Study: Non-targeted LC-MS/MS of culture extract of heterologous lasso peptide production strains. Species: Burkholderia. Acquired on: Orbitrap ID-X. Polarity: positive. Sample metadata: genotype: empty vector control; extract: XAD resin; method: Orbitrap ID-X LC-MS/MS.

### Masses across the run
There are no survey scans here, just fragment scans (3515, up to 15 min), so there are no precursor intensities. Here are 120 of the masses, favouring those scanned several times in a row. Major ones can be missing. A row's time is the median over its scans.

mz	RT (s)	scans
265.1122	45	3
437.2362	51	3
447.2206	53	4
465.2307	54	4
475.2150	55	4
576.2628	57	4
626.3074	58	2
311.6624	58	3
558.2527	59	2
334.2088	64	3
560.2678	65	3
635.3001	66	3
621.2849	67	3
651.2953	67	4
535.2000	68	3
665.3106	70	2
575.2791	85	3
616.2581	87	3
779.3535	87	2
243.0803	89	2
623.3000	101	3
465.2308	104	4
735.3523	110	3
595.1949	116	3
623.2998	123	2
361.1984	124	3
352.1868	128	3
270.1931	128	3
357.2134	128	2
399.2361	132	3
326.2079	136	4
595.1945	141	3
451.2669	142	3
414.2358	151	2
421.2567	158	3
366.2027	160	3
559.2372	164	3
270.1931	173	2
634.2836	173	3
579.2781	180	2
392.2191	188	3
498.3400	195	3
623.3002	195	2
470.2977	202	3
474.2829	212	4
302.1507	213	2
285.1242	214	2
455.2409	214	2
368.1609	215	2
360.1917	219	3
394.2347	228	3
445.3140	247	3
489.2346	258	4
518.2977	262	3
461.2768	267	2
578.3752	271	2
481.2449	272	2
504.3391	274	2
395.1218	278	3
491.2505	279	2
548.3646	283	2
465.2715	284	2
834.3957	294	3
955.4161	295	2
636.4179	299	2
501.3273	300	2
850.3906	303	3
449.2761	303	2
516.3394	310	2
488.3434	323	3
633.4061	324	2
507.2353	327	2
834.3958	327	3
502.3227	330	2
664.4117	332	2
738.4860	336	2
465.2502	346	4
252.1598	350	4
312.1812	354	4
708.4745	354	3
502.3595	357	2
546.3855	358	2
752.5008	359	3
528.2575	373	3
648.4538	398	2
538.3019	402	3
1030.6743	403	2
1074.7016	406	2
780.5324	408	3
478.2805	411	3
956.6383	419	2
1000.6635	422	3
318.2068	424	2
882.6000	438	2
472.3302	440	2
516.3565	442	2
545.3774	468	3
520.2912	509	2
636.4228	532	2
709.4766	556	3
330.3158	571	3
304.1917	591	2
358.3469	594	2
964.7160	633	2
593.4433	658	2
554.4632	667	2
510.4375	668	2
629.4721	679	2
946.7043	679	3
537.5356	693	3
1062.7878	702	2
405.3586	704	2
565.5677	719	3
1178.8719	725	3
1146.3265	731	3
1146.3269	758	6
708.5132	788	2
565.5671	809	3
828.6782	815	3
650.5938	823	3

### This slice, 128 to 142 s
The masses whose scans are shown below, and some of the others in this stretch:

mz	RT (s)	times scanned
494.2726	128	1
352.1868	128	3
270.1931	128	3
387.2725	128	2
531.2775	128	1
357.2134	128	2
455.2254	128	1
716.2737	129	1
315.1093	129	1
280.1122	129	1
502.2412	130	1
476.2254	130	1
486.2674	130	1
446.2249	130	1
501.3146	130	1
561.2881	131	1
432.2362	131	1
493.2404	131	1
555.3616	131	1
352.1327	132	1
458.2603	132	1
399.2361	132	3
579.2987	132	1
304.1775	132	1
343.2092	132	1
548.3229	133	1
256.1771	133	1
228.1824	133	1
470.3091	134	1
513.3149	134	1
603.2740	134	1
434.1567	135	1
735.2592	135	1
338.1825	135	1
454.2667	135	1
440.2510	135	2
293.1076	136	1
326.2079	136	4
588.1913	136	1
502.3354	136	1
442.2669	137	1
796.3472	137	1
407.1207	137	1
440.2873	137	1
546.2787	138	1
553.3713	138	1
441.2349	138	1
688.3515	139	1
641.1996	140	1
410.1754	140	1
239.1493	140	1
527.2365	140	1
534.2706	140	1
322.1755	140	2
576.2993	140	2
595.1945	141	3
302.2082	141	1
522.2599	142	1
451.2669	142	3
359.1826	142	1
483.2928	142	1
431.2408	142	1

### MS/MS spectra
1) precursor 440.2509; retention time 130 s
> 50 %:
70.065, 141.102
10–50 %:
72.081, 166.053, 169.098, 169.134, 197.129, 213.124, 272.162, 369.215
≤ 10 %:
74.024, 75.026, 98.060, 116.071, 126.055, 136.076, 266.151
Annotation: Likely formula C20H33N5O6 ([M+H]+, ion C20H34N5O6+). (p = 0.74)

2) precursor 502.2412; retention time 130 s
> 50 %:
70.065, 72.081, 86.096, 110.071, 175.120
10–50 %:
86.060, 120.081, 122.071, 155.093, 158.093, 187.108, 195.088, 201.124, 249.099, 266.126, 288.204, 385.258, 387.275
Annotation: By mass alone: 155.093 C6H11N4O+, 110.071 C5H8N3+, 86.096 C5H12N+, 72.081 C4H10N+, 70.065 C4H8N+. Often a marker: 110.071 (histidine immonium), 86.096 (leucine or isoleucine immonium), 70.065 (proline immonium); isomers are possible.

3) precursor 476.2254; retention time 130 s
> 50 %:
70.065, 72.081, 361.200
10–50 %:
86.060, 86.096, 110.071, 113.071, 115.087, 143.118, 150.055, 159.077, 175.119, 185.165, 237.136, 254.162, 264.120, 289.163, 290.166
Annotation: By mass alone: 113.071 C5H9N2O+, 86.096 C5H12N+, 86.060 C4H8NO+, 72.081 C4H10N+, 70.065 C4H8N+. Often a marker: 86.096 (leucine or isoleucine immonium), 70.065 (proline immonium); isomers are possible.

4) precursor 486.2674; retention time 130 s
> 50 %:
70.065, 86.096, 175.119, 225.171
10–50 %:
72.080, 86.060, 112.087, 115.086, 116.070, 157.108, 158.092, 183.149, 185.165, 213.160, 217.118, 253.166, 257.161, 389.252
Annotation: Likely formula C20H35N7O7 ([M+H]+, ion C20H36N7O7+). This scan alone may not settle the call. (p = 0.77).
Candidates for C20H35N7O7 [M+H]+, with the chance of each: CCC(C)C(NC(=O)C1CCC(=O)N1)C(=O)NC(CCCNC(=N)N)C(=O)NC(CO)C(=O)O (in silico) (10%) | CC(C)CC(NC(=O)C1CCC(=O)N1)C(=O)NC(CCCNC(=N)N)C(=O)NC(CO)C(=O)O (in silico) (5%) | CCC(C)C(NC(=O)C1CCC(=O)N1)C(=O)NC(CO)C(=O)NC(CCCNC(=N)N)C(=O)O (in silico) (3%) | not listed (82%)

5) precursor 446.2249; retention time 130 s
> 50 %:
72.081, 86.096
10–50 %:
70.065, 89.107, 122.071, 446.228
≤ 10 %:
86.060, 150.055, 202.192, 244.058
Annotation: By mass alone: 122.071 C6H8N3+, 89.107 C4H13N2+, 86.096 C5H12N+, 72.081 C4H10N+, 70.065 C4H8N+. Often a marker: 86.096 (leucine or isoleucine immonium), 70.065 (proline immonium); isomers are possible. Candidate ion formulas, none certain: C18H32N5O8+, score 0.50. Top candidate: [M+H]+ of C18H31N5O8.

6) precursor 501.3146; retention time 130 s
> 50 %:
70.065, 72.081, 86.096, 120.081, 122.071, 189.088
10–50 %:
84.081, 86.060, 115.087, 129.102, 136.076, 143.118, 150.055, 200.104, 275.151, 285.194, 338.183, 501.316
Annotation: By mass alone: 122.071 C6H8N3+, 120.081 C8H10N+, 86.096 C5H12N+, 72.081 C4H10N+, 70.065 C4H8N+. Often a marker: 120.081 (phenylalanine immonium), 86.096 (leucine or isoleucine immonium), 70.065 (proline immonium); isomers are possible.

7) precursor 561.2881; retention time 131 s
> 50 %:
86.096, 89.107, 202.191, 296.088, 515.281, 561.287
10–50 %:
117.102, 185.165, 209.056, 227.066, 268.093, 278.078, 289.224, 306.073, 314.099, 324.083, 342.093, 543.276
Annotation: Likely formula C23H40N6O10 ([M+H]+, ion C23H41N6O10+). (p = 0.95)

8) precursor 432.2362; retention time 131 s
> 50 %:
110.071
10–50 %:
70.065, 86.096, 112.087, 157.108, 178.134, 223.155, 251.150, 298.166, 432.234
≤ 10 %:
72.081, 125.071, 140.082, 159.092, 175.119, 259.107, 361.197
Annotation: Ion formula probably C20H30N7O4+. (p = 0.54)

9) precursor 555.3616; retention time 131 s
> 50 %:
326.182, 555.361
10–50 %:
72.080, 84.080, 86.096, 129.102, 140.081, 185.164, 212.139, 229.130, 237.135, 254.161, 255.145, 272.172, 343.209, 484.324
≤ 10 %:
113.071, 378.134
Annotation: By mass alone: 140.081 C6H10N3O+, 113.071 C5H9N2O+, 86.096 C5H12N+, 84.080 C5H10N+, 72.080 C4H10N+. Often a marker: 86.096 (leucine or isoleucine immonium), 84.080 (lysine or pipecolate immonium); isomers are possible.

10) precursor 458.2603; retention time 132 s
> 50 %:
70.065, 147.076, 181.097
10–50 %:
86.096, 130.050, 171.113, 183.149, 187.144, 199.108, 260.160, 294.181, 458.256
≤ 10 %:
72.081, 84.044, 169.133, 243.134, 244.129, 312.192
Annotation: Likely formula C20H35N5O7 ([M+H]+, ion C20H36N5O7+). This scan alone may not settle the call. (p = 0.78)

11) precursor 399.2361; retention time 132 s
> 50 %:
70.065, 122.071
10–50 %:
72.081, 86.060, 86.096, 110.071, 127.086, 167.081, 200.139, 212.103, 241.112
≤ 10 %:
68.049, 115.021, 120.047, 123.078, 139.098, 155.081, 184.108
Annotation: Ion formula probably C17H31N6O5+. This scan alone may not settle the call. (p = 0.65).
Candidates for C17H30N6O5 [M+H]+, with the chance of each: CC(C)CC(NC(=O)C1CCCN1)C(=O)NC(CC(N)=O)C(=O)NCC(N)=O (in silico) (13%) | not listed (87%)

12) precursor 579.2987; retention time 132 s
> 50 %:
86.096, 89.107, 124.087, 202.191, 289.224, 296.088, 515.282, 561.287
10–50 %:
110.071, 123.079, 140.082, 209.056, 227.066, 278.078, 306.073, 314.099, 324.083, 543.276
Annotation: Neutral losses: H2O to 561.287, 2 H2O to 543.276, CH2O2 + H2O to 515.282. Ion formula probably C23H43N6O11+. This ion alone may not settle the call. (p = 0.85)

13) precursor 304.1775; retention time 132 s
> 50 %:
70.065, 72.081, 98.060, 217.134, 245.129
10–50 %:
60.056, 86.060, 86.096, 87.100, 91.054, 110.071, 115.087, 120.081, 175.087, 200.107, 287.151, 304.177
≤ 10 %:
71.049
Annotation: Neutral losses: NH3 to 287.151. Tentatively N=C(N)NCCCC1NC(=O)C(Cc2ccccc2)NC1=O or a related isomer (C15H21N5O2, [M+H]+). (p = 0.51) Likely class: Carboxylic acids and derivatives.

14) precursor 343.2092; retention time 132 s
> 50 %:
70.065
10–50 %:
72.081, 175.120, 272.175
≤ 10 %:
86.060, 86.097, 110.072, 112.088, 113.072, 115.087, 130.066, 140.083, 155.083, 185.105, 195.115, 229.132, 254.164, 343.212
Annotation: Precursor ion composition C14H27N6O4+; no structure assigned.

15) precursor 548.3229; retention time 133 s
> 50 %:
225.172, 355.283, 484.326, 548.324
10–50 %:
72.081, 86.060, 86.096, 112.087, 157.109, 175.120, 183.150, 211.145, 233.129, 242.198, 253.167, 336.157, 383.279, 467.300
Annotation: By mass alone: 157.109 C6H13N4O+, 112.087 C5H10N3+, 86.096 C5H12N+, 86.060 C4H8NO+, 72.081 C4H10N+. Often a marker: 86.096 (leucine or isoleucine immonium); isomers are possible.

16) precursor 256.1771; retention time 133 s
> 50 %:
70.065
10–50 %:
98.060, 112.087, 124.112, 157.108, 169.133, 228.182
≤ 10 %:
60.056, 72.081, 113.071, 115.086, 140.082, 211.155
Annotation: Neutral losses: CO to 228.182. Ion formula probably C11H22N5O2+. The call may need more than this one scan. (p = 0.75).
Candidates for C11H21N5O2 [M+H]+, with the chance of each: NC(N)=NCCCCNC(=O)C1CCCN1C=O (24%) | not listed (76%)

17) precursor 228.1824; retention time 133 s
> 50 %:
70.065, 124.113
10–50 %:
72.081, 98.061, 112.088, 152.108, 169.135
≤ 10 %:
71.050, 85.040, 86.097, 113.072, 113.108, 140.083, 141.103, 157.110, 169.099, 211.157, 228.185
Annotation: Ion formula probably C10H22N5O+. The call may need more than this one scan. (p = 0.83).
Candidates for C10H21N5O [M+H]+, with the chance of each: N=C(N)NCCCCNC(=O)C1CCCN1 (in silico) (11%) | not listed (89%)

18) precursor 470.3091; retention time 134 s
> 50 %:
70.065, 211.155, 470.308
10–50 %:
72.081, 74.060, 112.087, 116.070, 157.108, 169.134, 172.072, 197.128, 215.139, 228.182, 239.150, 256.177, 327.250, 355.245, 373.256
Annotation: Ion formula probably C21H40N7O5+. (p = 0.80)

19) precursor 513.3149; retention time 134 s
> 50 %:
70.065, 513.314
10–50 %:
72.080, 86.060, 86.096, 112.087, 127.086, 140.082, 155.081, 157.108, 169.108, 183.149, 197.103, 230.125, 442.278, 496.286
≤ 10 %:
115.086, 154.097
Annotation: Ion formula probably C22H41N8O6+. (p = 0.57) Likely class: Polypeptides.

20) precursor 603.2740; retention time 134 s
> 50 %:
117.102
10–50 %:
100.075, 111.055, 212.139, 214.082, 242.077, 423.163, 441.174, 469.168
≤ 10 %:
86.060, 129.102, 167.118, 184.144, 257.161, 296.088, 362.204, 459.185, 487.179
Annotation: By mass alone: 167.118 C9H15N2O+, 117.102 C5H13N2O+, 111.055 C5H7N2O+, 100.075 C5H10NO+, 86.060 C4H8NO+. Candidate ion formulas, none certain: C23H39N8O11+, score 0.18.

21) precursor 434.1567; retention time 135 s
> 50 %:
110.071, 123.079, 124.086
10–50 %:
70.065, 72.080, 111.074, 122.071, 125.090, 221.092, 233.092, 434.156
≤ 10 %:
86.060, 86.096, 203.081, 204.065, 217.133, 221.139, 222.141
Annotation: By mass alone: 122.071 C6H8N3+, 110.071 C5H8N3+, 86.096 C5H12N+, 72.080 C4H10N+, 70.065 C4H8N+. Often a marker: 110.071 (histidine immonium), 70.065 (proline immonium); isomers are possible.

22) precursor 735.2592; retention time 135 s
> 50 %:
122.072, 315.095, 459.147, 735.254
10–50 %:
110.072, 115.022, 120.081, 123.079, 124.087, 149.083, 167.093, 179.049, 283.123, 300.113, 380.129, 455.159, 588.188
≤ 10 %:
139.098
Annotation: By mass alone: 149.083 C7H9N4+, 124.087 C6H10N3+, 122.072 C6H8N3+, 120.081 C8H10N+, 110.072 C5H8N3+. Often a marker: 120.081 (phenylalanine immonium); isomers are possible.

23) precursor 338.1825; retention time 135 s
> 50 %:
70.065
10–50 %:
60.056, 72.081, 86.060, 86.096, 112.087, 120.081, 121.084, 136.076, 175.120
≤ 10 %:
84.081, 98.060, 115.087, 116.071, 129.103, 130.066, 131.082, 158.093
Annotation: Likely formula C15H23N5O4 ([M+H]+, ion C15H24N5O4+). (p = 0.81). Likely class: Carboxylic acids and derivatives.
Candidates for C15H23N5O4 [M+H]+, with the chance of each: Kyotorphin, N=C(N)NCCCC(NC(=O)C(N)Cc1ccc(O)cc1)C(=O)O (23%) | Arginyltyrosine, N=C(N)NCCCC(N)C(=O)NC(Cc1ccc(O)cc1)C(=O)O (18%) | not listed (59%)

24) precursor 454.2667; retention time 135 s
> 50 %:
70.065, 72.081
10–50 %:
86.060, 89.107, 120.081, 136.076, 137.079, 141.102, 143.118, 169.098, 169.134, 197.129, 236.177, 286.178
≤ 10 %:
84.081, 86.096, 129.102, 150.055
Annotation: Ion formula probably C21H36N5O6+. (p = 0.54)

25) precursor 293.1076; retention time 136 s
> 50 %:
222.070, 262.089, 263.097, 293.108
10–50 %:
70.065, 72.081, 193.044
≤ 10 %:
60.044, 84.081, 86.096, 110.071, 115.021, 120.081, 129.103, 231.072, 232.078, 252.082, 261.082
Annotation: Neutral losses: CH2O to 263.097. By mass alone: 110.071 C5H8N3+, 86.096 C5H12N+, 84.081 C5H10N+, 72.081 C4H10N+, 70.065 C4H8N+. Often a marker: 70.065 (proline immonium); isomers are possible.

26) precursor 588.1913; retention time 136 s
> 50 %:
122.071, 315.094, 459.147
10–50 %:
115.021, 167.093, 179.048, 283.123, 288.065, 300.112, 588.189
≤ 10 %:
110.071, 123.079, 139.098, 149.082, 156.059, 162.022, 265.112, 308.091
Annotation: Neutral losses: C5H7NO3 to 459.147. Likely formula C22H33N7O8S2 ([M+H]+, ion C22H34N7O8S2+). (p = 0.87).
Candidates for C22H33N7O8S2 [M+H]+, with the chance of each: CC(=C(CCO)SSCC(NC(=O)CCC(N)C(=O)O)C(=O)NCC(=O)O)N(C=O)Cc1cnc(C)nc1N (in silico) (15%) | not listed (85%)

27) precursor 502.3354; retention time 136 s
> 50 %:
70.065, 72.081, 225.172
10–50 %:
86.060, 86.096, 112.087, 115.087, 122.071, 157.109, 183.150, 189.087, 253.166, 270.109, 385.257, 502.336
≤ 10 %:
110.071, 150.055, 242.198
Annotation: By mass alone: 122.071 C6H8N3+, 86.096 C5H12N+, 86.060 C4H8NO+, 72.081 C4H10N+, 70.065 C4H8N+. Often a marker: 86.096 (leucine or isoleucine immonium), 70.065 (proline immonium); isomers are possible.

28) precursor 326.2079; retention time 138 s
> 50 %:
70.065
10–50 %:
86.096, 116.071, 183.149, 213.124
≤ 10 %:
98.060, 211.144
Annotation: Ion formula C16H28N3O4+; adduct and structure open. May be an in-source fragment. (p = 1.00)

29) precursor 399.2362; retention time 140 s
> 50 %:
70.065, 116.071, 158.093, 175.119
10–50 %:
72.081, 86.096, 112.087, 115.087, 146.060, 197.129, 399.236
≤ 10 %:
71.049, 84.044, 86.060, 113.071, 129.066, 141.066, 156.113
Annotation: Likely formula C17H30N6O5 ([M+H]+, ion C17H31N6O5+). (p = 0.96). Likely class: Polypeptides.
Candidates for C17H30N6O5 [M+H]+, with the chance of each: CC(C)CC(NC(=O)C1CCC(=O)N1)C(=O)NC(CCCN=C(N)N)C(=O)O (45%) | Pyroglutamylisoleucylarginine, CCC(C)C(NC(=O)C1CCC(=O)N1)C(=O)NC(CCCN=C(N)N)C(=O)O (12%) | not listed (43%)

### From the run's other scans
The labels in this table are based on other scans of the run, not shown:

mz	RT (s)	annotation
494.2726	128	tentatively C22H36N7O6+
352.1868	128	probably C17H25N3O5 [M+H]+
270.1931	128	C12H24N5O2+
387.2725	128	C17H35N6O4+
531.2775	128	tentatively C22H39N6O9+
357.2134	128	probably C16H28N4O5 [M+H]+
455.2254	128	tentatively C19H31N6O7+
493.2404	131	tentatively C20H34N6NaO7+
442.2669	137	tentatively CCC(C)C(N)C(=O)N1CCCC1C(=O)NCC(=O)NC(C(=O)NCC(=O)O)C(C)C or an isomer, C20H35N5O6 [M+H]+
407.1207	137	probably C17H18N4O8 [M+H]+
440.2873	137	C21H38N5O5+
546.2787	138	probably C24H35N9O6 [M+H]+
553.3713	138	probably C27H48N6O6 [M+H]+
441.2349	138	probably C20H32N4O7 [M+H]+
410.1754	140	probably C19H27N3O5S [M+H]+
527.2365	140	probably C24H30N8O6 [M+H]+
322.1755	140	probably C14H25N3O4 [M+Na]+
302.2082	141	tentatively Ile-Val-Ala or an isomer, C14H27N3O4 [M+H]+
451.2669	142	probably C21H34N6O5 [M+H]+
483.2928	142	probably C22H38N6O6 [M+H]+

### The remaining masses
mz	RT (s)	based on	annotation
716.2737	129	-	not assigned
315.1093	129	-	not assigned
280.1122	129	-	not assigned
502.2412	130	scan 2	not assigned
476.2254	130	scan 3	not assigned
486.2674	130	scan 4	probably C20H35N7O7 [M+H]+
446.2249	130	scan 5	not assigned
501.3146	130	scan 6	not assigned
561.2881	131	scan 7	probably C23H40N6O10 [M+H]+
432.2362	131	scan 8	tentatively C20H30N7O4+
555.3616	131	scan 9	not assigned
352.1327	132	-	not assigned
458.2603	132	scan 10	probably C20H35N5O7 [M+H]+
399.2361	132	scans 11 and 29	probably C17H30N6O5 [M+H]+
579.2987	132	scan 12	tentatively C23H43N6O11+
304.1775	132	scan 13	tentatively N=C(N)NCCCC1NC(=O)C(Cc2ccccc2)NC1=O or an isomer, C15H21N5O2 [M+H]+
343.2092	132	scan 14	C14H27N6O4+
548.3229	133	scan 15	not assigned
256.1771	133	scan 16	tentatively C11H22N5O2+
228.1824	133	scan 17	tentatively C10H22N5O+
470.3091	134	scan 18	tentatively C21H40N7O5+
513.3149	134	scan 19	tentatively C22H41N8O6+
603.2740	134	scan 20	not assigned
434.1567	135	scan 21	not assigned
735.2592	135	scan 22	not assigned
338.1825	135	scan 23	probably C15H23N5O4 [M+H]+
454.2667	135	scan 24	tentatively C21H36N5O6+
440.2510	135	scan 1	probably C20H33N5O6 [M+H]+
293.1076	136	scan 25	not assigned
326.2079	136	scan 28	C16H28N3O4+
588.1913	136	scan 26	probably C22H33N7O8S2 [M+H]+
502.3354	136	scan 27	not assigned
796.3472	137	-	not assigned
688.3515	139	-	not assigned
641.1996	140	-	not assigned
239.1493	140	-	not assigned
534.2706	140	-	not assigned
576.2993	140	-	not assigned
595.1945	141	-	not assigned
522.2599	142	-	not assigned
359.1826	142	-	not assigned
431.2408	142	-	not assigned